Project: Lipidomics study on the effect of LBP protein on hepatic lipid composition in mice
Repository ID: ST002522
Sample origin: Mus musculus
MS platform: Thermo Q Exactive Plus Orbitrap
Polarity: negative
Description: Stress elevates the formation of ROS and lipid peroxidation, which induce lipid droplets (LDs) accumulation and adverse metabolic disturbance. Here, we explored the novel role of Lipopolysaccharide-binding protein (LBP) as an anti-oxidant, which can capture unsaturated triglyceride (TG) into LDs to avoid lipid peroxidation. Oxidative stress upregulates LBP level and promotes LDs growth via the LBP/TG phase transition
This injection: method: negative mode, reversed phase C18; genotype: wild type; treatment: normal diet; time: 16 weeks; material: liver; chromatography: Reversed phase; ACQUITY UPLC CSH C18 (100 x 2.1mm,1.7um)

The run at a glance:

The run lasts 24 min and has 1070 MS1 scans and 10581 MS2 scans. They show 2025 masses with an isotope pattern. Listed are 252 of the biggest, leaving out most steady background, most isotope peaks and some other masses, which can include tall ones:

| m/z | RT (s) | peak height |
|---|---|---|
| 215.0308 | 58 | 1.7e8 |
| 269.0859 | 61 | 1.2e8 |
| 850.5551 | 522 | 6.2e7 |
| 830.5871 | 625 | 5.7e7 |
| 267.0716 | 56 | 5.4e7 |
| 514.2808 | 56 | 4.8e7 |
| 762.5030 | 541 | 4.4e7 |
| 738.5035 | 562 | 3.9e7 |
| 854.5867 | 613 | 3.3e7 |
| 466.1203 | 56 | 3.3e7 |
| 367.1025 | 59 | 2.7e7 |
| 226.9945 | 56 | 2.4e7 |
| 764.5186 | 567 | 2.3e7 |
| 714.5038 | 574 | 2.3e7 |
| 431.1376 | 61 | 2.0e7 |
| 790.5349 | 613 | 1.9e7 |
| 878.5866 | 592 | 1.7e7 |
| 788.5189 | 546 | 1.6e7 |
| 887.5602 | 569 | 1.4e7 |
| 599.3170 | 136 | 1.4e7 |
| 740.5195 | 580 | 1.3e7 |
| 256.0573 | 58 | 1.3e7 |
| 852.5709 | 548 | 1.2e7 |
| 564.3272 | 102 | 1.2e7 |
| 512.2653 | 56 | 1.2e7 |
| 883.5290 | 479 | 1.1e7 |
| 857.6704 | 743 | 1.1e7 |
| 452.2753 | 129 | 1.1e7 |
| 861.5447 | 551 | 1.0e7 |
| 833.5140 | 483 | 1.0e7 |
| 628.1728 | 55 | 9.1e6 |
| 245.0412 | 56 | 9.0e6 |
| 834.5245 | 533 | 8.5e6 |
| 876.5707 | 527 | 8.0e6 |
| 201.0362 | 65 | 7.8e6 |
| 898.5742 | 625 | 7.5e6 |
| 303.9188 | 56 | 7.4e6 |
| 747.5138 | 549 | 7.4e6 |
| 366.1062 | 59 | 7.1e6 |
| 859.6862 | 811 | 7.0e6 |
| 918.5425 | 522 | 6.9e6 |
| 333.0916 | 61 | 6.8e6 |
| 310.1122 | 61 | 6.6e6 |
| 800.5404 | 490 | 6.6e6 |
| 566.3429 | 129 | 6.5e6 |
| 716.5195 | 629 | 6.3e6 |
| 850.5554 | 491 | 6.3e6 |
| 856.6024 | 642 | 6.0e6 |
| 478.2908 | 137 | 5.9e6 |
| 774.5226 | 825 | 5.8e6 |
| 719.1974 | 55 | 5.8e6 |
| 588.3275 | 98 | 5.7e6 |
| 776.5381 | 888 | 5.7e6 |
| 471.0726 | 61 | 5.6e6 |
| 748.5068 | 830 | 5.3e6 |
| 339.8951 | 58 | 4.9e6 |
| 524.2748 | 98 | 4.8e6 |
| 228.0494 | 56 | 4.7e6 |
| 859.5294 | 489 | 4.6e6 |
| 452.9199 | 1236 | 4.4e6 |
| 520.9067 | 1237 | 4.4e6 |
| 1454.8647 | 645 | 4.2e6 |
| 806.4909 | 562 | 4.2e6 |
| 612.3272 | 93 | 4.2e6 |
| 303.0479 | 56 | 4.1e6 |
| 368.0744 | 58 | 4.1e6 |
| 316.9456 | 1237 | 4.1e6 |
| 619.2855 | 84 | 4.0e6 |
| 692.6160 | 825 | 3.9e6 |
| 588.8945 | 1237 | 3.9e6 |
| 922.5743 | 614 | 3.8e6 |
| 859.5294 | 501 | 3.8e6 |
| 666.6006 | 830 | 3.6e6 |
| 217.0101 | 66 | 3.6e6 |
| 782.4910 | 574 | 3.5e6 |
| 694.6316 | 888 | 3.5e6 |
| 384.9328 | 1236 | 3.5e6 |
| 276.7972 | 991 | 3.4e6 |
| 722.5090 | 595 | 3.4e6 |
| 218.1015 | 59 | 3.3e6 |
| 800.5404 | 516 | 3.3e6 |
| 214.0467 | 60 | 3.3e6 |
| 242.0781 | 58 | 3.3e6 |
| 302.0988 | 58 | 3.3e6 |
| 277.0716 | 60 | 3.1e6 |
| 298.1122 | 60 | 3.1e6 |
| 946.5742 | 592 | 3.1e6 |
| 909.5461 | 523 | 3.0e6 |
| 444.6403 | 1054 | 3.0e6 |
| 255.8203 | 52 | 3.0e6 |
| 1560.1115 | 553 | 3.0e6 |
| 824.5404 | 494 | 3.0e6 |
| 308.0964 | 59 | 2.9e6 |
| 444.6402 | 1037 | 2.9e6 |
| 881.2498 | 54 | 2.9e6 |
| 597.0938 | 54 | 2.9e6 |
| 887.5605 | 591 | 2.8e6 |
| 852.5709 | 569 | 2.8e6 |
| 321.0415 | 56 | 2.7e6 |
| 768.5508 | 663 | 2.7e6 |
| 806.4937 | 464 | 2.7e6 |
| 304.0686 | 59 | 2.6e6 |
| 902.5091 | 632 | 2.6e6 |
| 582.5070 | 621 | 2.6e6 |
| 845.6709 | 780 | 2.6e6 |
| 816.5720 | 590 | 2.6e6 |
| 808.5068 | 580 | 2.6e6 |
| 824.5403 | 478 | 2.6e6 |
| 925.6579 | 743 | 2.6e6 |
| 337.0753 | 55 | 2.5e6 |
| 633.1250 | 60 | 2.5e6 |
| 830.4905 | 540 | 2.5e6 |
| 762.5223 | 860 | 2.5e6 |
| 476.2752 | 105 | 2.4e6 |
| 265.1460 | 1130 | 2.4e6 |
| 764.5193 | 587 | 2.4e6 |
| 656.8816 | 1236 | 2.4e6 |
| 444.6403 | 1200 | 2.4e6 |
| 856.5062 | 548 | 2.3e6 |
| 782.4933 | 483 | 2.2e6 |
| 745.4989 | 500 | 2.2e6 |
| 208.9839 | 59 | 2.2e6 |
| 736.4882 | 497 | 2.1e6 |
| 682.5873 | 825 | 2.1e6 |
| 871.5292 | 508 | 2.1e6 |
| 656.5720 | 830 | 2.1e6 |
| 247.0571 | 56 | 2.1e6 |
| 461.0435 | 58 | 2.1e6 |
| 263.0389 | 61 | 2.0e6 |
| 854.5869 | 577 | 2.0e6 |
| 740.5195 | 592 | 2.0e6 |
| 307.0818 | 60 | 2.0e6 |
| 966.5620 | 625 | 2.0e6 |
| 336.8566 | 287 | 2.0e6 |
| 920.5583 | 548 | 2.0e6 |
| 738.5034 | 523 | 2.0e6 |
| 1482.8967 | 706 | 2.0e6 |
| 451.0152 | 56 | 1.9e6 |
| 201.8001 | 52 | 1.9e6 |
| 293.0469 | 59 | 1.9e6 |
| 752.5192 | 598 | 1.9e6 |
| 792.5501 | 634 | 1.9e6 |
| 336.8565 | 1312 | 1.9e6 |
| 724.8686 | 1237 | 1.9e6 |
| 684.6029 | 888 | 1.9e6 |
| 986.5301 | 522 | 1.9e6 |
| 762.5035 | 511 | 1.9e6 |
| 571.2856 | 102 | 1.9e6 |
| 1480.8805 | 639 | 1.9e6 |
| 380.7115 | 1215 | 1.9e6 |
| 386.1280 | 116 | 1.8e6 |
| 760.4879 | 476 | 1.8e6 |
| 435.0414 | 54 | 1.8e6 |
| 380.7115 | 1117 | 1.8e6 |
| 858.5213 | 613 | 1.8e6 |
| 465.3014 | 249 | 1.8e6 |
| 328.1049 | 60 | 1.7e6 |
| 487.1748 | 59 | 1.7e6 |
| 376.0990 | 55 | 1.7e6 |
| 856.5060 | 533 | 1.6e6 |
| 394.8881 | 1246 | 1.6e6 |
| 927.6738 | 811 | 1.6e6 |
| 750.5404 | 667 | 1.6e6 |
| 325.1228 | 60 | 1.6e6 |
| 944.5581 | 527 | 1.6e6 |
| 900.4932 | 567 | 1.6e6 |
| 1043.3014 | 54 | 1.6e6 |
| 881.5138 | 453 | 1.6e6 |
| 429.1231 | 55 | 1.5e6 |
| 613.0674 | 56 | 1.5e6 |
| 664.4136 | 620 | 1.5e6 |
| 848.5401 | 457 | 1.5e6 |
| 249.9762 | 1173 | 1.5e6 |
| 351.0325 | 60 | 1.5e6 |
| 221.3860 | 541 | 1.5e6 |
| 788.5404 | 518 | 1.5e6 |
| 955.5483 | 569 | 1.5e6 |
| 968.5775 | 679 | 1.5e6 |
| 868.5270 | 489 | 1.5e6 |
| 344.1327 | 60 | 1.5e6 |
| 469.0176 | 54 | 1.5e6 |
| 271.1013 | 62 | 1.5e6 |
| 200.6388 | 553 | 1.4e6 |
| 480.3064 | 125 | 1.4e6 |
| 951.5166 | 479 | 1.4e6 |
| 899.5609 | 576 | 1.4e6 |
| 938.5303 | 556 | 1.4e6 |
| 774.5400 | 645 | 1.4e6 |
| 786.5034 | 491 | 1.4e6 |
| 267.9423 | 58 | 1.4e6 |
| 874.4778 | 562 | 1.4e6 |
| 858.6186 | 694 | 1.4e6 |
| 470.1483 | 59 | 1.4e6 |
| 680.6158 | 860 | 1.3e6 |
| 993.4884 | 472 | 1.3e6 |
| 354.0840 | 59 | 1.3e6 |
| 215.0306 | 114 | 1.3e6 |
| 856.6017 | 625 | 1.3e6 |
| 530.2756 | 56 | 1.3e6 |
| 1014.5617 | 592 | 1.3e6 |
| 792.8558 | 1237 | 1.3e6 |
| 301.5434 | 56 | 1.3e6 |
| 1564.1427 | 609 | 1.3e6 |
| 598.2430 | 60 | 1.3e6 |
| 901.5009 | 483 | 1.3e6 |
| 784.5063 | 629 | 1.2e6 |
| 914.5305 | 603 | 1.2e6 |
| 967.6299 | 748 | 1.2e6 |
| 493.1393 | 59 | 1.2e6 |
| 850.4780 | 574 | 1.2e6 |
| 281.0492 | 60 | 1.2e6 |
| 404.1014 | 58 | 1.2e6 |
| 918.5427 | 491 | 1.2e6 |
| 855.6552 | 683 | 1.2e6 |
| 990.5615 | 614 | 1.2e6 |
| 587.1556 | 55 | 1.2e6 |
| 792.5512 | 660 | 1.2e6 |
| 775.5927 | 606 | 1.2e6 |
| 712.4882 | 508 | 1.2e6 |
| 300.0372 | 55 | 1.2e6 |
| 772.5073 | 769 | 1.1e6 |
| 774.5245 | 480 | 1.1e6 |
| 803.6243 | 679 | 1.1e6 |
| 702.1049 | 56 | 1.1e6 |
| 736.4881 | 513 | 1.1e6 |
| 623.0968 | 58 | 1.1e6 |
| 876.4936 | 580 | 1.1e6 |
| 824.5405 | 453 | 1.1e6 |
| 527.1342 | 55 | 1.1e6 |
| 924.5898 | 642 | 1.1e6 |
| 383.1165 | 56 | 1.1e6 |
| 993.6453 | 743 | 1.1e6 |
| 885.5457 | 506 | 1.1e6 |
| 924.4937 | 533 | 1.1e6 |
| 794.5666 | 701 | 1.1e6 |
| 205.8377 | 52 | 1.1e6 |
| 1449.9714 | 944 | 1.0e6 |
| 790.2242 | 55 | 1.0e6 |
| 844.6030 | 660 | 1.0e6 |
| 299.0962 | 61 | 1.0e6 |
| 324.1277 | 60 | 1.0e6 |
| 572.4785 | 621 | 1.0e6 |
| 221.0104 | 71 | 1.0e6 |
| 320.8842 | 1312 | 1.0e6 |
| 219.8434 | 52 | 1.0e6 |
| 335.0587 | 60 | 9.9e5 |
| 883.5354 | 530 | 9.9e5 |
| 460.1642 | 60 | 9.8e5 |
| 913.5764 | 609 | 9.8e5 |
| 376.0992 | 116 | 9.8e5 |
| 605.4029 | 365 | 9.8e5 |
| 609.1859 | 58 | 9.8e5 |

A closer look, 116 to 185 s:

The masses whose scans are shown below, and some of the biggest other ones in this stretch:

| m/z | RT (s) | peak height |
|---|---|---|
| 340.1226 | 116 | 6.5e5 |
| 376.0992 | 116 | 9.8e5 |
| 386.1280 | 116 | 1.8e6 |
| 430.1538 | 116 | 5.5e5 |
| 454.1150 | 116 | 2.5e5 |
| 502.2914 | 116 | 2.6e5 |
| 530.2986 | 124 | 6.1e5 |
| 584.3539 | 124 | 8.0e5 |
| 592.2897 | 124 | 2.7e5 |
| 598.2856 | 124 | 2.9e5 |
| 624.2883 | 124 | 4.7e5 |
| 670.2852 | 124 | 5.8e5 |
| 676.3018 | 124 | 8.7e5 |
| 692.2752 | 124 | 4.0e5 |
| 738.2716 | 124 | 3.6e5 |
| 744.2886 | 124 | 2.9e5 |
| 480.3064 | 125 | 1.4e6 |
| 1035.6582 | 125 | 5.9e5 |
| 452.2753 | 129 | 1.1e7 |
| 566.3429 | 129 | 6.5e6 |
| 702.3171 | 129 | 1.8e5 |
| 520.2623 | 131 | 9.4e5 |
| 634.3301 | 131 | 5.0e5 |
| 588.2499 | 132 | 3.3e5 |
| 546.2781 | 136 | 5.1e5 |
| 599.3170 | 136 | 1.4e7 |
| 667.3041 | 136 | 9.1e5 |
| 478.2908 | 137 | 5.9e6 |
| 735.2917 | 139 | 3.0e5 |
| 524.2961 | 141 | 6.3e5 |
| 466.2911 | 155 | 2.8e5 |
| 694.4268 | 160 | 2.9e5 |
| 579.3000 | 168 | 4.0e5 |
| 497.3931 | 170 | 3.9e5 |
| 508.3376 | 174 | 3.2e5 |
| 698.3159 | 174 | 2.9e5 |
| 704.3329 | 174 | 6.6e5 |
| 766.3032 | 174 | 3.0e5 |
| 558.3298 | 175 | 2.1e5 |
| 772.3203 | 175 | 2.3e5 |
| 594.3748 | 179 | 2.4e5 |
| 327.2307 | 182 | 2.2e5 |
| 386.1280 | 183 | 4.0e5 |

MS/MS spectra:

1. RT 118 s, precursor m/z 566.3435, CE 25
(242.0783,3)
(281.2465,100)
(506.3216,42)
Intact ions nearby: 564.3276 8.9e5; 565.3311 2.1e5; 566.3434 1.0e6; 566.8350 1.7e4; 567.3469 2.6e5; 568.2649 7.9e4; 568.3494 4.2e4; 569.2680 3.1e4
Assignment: Lipid: LPC 18:1 (C26H52NO7P, [M+HCOO]-).
Peaks: 281.2465 C18H33O2-; 506.3216 C25H49NO7P-

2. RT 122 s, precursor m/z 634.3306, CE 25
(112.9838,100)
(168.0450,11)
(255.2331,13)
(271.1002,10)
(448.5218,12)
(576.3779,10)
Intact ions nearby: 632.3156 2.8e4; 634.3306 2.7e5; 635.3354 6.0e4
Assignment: Appears at about the same time as scan 1, and the two masses fit one molecule, C26H52NO7P, as [M+HCOO]- there and [M+HCOO+HCOONa]- here. So this ion is probably C28H54NNaO11P-.
Peaks: 112.9838 C2H2NaO4-; 168.0450 C11H6NO-

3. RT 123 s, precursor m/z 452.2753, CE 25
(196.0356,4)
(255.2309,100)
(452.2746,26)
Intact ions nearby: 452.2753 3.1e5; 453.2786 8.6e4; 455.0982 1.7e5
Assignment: Level 3: LPE 16:0 | C21H44NO7P | [M-H]-.
Peaks: 196.0356 C5H11NO5P-; 255.2309 C16H31O2-; 452.2746 C21H43NO7P- (precursor)

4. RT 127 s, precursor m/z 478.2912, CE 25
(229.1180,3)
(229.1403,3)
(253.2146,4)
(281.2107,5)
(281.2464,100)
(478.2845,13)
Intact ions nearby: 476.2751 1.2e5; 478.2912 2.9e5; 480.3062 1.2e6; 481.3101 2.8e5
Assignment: [M-H]- of LPE 18:1, C23H46NO7P (rule-based lipid annotation).
Peaks: 253.2146 C16H29O2-; 281.2107 C17H29O3-; 281.2464 C18H33O2-; 478.2845 C23H45NO7P- (precursor)

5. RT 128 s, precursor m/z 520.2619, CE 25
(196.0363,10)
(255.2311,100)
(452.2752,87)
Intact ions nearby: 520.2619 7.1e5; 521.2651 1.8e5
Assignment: Appears at about the same time as scan 3, and together they fit one molecule, C21H44NO7P, as [M-H]- there and [M-H+HCOONa]- here. A weak lead: LPE 16:0, C21H44NO7P, [M-H+HCOONa]-. This ion alone may not settle the call. (p = 0.59).
Peaks: 255.2311 C16H31O2-; 452.2752 C21H43NO7P-

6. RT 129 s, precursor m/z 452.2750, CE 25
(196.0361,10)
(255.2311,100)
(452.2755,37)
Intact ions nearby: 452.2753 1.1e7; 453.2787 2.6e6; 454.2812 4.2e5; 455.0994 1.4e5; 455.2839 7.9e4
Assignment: Probably LPE 16:0, C21H44NO7P, as [M-H]-. (p = 0.78).
Peaks: 196.0361 C5H11NO5P-; 255.2311 C16H31O2-; 452.2755 C21H43NO7P- (precursor)

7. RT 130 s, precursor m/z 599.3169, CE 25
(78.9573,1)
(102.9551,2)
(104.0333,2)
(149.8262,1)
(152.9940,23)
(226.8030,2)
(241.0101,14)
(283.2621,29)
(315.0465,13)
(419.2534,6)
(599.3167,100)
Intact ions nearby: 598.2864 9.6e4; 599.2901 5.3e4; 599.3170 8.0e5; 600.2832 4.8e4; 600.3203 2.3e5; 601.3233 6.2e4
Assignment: LPI 18:0, C27H53O12P, [M-H]-; lysophosphatidylinositol by its class-specific fragments. Branching and the place of the chain on the backbone are not determined.
Peaks: 152.9940 C3H6O5P-; 241.0101 C6H10O8P-; 283.2621 C18H35O2-; 315.0465 C9H16O10P-; 419.2534 C21H40O6P-; 599.3167 C27H52O12P- (precursor)

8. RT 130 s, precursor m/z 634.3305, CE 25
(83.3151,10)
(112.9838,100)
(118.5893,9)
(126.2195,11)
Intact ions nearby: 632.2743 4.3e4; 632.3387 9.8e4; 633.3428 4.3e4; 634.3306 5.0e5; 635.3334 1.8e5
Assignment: This mass peaks at the same time as that of scan 1, and together they fit one molecule, C26H52NO7P, as [M+HCOO]- there and [M+HCOO+HCOONa]- here. Without that clue: Ion formula C30H53NO11P-; adduct and structure open. This ion alone may not settle the call. Much of the strong signal is not assigned to this ion.

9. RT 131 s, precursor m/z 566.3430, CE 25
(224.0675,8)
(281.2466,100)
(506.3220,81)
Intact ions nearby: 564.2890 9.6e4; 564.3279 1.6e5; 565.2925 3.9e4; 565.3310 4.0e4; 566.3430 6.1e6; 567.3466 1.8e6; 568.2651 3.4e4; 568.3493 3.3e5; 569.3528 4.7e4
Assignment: LPC 18:1, C26H52NO7P, [M+HCOO]-; lysophosphatidylcholine by its class-specific fragments. The chain is known only by its carbons and double bonds.
Peaks: 224.0675 C7H15NO5P-; 281.2466 C18H33O2-; 506.3220 C25H49NO7P-

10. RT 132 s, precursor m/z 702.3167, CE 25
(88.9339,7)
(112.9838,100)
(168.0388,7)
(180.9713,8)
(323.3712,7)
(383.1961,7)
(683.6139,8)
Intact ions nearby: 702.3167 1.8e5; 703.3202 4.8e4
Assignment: Formula: undetermined. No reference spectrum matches.

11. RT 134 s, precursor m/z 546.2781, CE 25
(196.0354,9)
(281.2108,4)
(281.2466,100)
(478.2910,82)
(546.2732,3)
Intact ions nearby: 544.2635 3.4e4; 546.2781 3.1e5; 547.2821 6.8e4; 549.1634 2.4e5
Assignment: Appears at about the same time as scan 4, and the two masses fit one molecule, C23H46NO7P, as [M-H]- there and [M-H+HCOONa]- here. The ion is then C24H46NNaO9P-.
Peaks: 281.2108 C17H29O3-; 281.2466 C18H33O2-; 478.2910 C23H45NO7P-; 546.2732 C24H46NNaO9P- (precursor)

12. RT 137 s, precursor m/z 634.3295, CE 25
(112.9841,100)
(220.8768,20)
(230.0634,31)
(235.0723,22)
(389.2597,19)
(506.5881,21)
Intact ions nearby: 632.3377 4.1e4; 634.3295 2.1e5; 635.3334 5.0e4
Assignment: This mass peaks at the same time as that of scan 1, and together they fit one molecule, C26H52NO7P, as [M+HCOO]- there and [M+HCOO+HCOONa]- here. That would make the ion C28H54NNaO11P-.
Peaks: 112.9841 C2H2NaO4-; 230.0634 C7H13NNaO6-

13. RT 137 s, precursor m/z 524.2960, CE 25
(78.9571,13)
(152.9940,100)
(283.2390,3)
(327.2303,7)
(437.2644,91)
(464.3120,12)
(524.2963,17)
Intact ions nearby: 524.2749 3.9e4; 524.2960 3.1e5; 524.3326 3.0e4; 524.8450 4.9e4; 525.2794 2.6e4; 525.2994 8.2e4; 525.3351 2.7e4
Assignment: Ion formula C24H47NO9P-; adduct and structure open. (p = 1.00). Likely class: Glycerophospholipids.
Peaks: 152.9940 C3H6O5P-; 327.2303 C22H31O2-; 437.2644 C21H42O7P-; 524.2963 C24H47NO9P- (precursor)

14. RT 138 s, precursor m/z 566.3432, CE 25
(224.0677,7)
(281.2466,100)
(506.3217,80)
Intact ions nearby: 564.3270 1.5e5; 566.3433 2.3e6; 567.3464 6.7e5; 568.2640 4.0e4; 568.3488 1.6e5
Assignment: Likely formula C26H52NO7P ([M+HCOO]-, ion C27H53NO9P-). (p = 0.99).
Peaks: 224.0677 C7H15NO5P-; 281.2466 C18H33O2-; 506.3217 C25H49NO7P-

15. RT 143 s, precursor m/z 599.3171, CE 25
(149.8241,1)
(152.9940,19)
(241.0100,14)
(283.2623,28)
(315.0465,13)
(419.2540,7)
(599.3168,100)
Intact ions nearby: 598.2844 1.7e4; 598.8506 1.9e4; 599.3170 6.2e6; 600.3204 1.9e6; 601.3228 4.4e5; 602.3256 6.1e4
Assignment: Fragments are those of a lysophosphatidylinositol. Mass fits LPI 18:0, C27H53O12P, as [M-H]-. Branching and the place of the chain on the backbone are not determined.
Peaks: 152.9940 C3H6O5P-; 241.0100 C6H10O8P-; 283.2623 C18H35O2-; 315.0465 C9H16O10P-; 419.2540 C21H40O6P-; 599.3168 C27H52O12P- (precursor)

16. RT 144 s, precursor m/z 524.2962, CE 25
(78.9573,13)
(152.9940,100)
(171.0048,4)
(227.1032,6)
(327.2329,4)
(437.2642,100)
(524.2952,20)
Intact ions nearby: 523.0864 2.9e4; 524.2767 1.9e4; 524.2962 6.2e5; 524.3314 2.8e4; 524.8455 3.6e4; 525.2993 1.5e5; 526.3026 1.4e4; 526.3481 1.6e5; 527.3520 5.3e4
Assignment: Ion formula C24H47NO9P-; adduct and structure open. (p = 1.00).
Peaks: 152.9940 C3H6O5P-; 227.1032 C8H20O5P-; 437.2642 C21H42O7P-; 524.2952 C24H47NO9P- (precursor)

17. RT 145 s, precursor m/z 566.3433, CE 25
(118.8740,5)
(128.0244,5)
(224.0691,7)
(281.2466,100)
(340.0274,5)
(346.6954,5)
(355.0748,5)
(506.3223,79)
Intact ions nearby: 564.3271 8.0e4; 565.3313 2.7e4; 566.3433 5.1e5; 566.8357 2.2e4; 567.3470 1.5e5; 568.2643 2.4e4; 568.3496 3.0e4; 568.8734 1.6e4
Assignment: lysophosphatidylcholine; LPC 18:1; C26H52NO7P; [M+HCOO]-.
Peaks: 224.0691 C14H10NO2-; 281.2466 C18H33O2-; 506.3223 C25H49NO7P-

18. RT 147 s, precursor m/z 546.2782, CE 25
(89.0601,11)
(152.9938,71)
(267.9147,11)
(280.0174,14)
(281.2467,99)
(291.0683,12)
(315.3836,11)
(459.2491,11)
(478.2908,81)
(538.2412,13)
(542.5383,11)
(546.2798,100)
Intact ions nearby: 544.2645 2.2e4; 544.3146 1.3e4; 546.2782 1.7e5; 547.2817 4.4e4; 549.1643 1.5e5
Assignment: This mass peaks at the same time as that of scan 4, and the two masses fit one molecule, C23H46NO7P, as [M-H]- there and [M-H+HCOONa]- here. That would make the ion C24H46NNaO9P-.
Peaks: 89.0601 C4H9O2-; 280.0174 C6H12NNaO8P-; 281.2467 C18H33O2-; 459.2491 C23H40O7P-; 478.2908 C23H45NO7P-; 546.2798 C24H46NNaO9P- (precursor)

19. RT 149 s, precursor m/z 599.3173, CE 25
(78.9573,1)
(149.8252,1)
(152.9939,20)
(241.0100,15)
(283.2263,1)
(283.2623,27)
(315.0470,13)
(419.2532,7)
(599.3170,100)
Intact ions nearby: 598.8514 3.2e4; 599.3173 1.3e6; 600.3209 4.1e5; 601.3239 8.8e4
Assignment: lysophosphatidylinositol; LPI 18:0; C27H53O12P; [M-H]-.
Peaks: 152.9939 C3H6O5P-; 241.0100 C6H10O8P-; 283.2623 C18H35O2-; 315.0470 C9H16O10P-; 419.2532 C21H40O6P-; 599.3170 C27H52O12P- (precursor)

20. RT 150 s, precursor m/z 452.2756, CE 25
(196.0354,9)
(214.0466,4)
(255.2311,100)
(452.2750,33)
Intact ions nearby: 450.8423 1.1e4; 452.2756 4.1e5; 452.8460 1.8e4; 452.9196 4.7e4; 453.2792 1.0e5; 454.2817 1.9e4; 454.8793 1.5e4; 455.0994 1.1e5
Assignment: Fragments are those of a lysophosphatidylethanolamine. Mass fits LPE 16:0, C21H44NO7P, as [M-H]-.
Peaks: 255.2311 C16H31O2-; 452.2750 C21H43NO7P- (precursor)

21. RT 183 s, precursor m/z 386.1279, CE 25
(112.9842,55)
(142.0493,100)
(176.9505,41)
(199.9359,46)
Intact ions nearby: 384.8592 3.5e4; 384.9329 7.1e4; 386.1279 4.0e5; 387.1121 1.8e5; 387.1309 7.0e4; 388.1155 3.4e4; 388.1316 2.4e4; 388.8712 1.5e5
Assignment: Best ion formula, uncertain: C13H24NO12-. Much of the strong signal is not assigned to this ion.

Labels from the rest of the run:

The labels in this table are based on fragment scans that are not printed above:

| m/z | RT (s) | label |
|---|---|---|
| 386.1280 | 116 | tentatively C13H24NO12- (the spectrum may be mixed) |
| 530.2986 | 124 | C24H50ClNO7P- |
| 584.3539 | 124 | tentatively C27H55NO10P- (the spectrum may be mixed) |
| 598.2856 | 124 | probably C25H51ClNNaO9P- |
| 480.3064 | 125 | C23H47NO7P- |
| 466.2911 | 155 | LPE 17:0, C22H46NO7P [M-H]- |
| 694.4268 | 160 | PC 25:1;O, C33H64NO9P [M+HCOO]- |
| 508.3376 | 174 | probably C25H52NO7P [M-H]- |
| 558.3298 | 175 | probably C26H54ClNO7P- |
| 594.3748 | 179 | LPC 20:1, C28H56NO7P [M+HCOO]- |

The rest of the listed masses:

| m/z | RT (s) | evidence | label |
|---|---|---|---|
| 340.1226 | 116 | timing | probably [M-H]- of the molecule that gives 386.1280 (tentatively C12H23NO10) |
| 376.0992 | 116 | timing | probably [M+Cl]- of the molecule that gives 386.1280 (tentatively C12H23NO10) |
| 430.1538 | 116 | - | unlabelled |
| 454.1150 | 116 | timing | probably [M+HCOO+HCOONa]- of the molecule that gives 386.1280 (tentatively C12H23NO10) |
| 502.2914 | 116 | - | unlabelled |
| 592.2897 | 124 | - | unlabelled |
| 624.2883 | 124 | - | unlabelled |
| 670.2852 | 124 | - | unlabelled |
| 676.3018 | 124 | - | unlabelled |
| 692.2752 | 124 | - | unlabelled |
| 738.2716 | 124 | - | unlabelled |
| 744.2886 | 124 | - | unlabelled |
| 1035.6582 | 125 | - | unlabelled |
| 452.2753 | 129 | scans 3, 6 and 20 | LPE 16:0, C21H44NO7P [M-H]- |
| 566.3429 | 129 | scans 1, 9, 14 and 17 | LPC 18:1, C26H52NO7P [M+HCOO]- |
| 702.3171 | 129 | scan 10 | unlabelled |
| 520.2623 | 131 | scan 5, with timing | probably [M-H+HCOONa]- of the molecule that gives 452.2753 (LPE 16:0) |
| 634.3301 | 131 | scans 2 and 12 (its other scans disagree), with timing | probably [M+HCOO+HCOONa]- of the molecule that gives 566.3429 (LPC 18:1) |
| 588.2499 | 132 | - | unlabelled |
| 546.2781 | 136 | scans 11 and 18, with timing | probably [M-H+HCOONa]- of the molecule that gives 478.2908 (LPE 18:1) |
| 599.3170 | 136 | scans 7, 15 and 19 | LPI 18:0, C27H53O12P [M-H]- |
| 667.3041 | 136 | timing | probably [M-H+HCOONa]- of the molecule that gives 599.3170 (LPI 18:0) |
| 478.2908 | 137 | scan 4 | LPE 18:1, C23H46NO7P [M-H]- |
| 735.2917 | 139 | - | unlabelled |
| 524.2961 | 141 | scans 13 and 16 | C24H47NO9P- |
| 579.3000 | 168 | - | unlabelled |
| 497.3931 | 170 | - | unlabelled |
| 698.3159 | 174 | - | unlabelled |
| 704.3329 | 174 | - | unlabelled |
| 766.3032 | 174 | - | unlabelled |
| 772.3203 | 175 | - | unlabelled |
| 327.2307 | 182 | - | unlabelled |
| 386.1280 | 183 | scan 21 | tentatively C13H24NO12- (the spectrum may be mixed) |

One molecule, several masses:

- At 116 s, 4 masses probably come from one molecule, C12H23NO10: 386.1280 [M+HCOO]-, 340.1226 [M-H]-, 376.0992 [M+Cl]- and 454.1150 [M+HCOO+HCOONa]-.
- At 129 s, 2 masses probably come from one molecule, LPE 16:0 (C21H44NO7P): 452.2753 [M-H]- and 520.2623 [M-H+HCOONa]-.
- At 129 s, 2 masses probably come from one molecule, LPC 18:1 (C26H52NO7P): 566.3429 [M+HCOO]- and 634.3301 [M+HCOO+HCOONa]-.
- At 136 s, 2 masses probably come from one molecule, LPI 18:0 (C27H53O12P): 599.3170 [M-H]- and 667.3041 [M-H+HCOONa]-.
- At 137 s, 2 masses probably come from one molecule, LPE 18:1 (C23H46NO7P): 478.2908 [M-H]- and 546.2781 [M-H+HCOONa]-.